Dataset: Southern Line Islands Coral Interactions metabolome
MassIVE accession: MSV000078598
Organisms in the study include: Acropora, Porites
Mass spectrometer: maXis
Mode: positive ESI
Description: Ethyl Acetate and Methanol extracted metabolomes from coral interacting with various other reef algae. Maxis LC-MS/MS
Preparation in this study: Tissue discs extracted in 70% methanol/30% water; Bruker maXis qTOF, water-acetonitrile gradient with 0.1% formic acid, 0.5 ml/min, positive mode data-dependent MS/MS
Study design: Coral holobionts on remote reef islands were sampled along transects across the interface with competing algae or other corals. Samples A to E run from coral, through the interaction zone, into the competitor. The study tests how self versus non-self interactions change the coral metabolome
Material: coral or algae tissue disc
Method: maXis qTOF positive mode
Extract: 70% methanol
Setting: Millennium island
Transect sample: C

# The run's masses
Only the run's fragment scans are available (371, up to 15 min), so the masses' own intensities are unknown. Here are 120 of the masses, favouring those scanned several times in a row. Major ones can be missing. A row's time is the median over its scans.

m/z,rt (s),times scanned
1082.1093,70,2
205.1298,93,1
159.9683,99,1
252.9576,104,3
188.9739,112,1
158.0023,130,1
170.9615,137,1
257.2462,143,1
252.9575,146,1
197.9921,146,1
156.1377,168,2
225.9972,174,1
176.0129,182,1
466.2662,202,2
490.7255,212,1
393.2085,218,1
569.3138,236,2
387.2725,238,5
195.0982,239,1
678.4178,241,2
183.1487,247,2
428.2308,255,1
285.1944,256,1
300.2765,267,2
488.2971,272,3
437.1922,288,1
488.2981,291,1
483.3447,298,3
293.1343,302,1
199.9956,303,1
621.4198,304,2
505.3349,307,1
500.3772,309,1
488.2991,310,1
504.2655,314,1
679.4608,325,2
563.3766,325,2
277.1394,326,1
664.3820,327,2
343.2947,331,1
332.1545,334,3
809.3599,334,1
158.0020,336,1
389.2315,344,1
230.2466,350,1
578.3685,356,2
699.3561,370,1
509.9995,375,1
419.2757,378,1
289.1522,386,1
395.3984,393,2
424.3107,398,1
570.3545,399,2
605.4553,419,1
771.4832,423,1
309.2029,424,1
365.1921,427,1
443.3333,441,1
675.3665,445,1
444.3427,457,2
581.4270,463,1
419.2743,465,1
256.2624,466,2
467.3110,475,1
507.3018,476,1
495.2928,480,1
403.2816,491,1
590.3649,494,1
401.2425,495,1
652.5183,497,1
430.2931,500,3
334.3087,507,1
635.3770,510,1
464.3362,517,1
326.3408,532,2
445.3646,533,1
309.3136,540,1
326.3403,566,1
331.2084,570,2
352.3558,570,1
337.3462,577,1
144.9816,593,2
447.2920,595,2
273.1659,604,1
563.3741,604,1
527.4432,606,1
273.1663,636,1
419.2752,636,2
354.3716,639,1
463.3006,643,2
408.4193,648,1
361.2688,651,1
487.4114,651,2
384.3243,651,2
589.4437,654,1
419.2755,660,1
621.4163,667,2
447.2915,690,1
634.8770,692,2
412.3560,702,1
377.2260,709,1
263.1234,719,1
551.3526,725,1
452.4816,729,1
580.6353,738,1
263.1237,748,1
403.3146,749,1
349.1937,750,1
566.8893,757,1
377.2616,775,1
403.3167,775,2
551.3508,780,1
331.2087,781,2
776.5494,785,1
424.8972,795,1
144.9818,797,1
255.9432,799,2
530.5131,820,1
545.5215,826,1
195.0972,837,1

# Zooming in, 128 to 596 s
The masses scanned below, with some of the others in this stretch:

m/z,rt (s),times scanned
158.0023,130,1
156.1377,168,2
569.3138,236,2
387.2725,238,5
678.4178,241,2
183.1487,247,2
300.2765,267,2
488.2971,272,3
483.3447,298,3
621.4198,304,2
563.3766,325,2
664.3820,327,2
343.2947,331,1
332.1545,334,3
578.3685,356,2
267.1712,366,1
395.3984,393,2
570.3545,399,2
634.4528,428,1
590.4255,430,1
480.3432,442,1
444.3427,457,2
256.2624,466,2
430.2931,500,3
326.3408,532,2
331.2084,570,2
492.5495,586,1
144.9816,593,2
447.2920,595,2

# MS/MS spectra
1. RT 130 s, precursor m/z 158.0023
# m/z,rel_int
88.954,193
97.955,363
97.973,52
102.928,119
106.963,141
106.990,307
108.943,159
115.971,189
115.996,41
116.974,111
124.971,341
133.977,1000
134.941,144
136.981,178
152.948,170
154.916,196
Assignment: Reads as inorganic or metal-containing ion.

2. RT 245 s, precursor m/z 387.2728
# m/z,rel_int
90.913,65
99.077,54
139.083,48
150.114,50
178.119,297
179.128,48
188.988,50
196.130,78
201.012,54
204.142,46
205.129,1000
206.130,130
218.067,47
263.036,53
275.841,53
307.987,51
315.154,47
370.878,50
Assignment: Ion formula probably C20H36N4NaO2+. A better scan would help confirm this.
Annotated peaks:
- 205.129: C10H18N2NaO+ (C10H18N2O lost)
- 196.130: C9H19NNaO2+ (C11H17N3 lost)
- 178.119: C9H17NNaO+
- 139.083: C5H12N2NaO+

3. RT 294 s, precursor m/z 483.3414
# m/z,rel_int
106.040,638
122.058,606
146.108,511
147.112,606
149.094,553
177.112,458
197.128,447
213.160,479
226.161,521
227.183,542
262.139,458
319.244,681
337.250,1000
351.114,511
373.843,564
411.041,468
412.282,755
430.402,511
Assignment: Tentatively glycocholic acid, CC(CCC(=O)NCC(=O)O)C1CCC2C3C(O)CC4CC(O)CCC4(C)C3CC(O)C12C or a related isomer (C26H43NO6, [M+NH4]+).
Annotated peaks:
- 412.282: C26H38NO3+
- 226.161: C16H20N+
- 213.160: C11H21N2O2+
- 197.128: C10H17N2O2+
- 149.094: C10H13O+
- 147.112: C6H15N2O2+
- 122.058: C7H8NO+
Ranked candidates for C26H43NO6 [M+NH4]+:
- glycocholic acid, CC(CCC(=O)NCC(=O)O)C1CCC2C3C(O)CC4CC(O)CCC4(C)C3CC(O)C12C: 24%
- CC(CCC(=O)NCC(=O)O)C1CCC2C3CC(O)C4CC(O)CCC4(C)C3CC(O)C12C: 5%
- something else: 71%

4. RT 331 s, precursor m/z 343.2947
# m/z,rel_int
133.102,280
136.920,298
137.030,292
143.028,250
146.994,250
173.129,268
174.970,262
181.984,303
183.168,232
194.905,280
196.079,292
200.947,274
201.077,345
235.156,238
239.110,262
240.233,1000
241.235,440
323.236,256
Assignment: Ion formula probably C19H39N2O3+. Some main peaks are unassigned, so the spectrum may be mixed.

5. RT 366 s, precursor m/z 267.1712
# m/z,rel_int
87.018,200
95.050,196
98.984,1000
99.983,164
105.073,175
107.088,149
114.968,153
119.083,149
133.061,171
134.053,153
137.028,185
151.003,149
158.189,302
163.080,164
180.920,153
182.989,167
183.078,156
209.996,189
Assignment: Ion formula probably C12H28O4P+. Some main peaks are unassigned, so the spectrum may be mixed.

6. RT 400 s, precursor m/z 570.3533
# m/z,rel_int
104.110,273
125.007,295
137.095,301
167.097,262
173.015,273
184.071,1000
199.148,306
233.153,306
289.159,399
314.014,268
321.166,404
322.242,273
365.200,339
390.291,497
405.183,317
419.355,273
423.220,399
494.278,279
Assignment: Likely formula C30H52NO7P ([M+H]+, ion C30H53NO7P+). A better scan would help confirm this.
Annotated peaks:
- 419.355: C27H47O3+ (C3H6NO4P lost)
- 233.153: C15H21O2+
- 199.148: C15H19+
- 184.071: C5H15NO4P+
- 137.095: C9H13O+

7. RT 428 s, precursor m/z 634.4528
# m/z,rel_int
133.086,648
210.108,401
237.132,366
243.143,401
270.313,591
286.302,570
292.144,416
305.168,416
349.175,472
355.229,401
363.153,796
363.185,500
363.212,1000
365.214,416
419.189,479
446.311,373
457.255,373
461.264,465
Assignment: Ion formula probably C33H64NO10+. A better scan would help confirm this.
Annotated peaks:
- 446.311: C23H44NO7+ (C10H20O3 lost)
- 365.214: C17H33O8+
- 355.229: C16H35O8+
- 270.313: C18H40N+
- 237.132: C10H21O6+
- 133.086: C6H13O3+

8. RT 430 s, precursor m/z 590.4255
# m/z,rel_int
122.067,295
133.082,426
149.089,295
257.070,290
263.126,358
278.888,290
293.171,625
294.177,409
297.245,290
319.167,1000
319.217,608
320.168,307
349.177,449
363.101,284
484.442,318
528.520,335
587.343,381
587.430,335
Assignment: Ion formula probably C31H60NO9+. A better scan would help confirm this. Some main peaks are unassigned, so the spectrum may be mixed.

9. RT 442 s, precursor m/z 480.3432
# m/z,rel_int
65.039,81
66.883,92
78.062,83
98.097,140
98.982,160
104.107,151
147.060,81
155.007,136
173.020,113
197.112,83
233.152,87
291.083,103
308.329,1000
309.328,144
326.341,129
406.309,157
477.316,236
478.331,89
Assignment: Tentatively the lipid LPC O-16:1 (C24H51NO6P, [M]+).
Annotated peaks:
- 406.309: C21H45NO4P+ (C3H6O2 lost)
- 326.341: C21H44NO+ (C3H7O5P lost)
- 308.329: C21H42N+ (C3H9O6P lost)
- 233.152: C15H21O2+
- 173.020: C3H10O6P+
- 104.107: C5H14NO+
- 98.982: H4O4P+
- 98.097: C6H12N+
- 65.039: C5H5+

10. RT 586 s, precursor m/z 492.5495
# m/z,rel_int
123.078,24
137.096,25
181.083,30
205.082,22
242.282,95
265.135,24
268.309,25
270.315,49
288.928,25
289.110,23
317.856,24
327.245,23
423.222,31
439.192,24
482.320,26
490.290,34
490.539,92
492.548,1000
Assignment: Ion formula probably C34H70N+.

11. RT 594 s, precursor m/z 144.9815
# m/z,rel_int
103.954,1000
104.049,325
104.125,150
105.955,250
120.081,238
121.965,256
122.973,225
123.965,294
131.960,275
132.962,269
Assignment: Reads as inorganic or metal-containing ion. A better scan would help confirm this.

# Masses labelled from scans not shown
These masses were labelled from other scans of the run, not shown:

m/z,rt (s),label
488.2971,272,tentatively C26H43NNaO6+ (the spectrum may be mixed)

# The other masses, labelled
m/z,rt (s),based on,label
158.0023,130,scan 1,probably an inorganic or metal-containing ion
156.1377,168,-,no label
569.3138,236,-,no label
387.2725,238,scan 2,tentatively C20H36N4NaO2+
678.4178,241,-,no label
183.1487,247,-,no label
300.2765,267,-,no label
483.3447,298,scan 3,"tentatively glycocholic acid or an isomer, C26H43NO6 [M+NH4]+"
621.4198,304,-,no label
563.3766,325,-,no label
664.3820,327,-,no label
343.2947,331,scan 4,tentatively C19H39N2O3+ (the spectrum may be mixed)
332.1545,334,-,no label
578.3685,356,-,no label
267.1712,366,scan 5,tentatively C12H28O4P+ (the spectrum may be mixed)
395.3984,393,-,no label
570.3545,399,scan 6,probably C30H52NO7P [M+H]+
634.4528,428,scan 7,tentatively C33H64NO10+
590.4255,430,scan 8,tentatively C31H60NO9+ (the spectrum may be mixed)
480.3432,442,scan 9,"tentatively LPC O-16:1, C24H51NO6P [M]+"
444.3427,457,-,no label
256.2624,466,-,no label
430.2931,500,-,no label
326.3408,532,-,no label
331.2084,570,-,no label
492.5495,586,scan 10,tentatively C34H70N+
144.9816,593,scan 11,probably an inorganic or metal-containing ion
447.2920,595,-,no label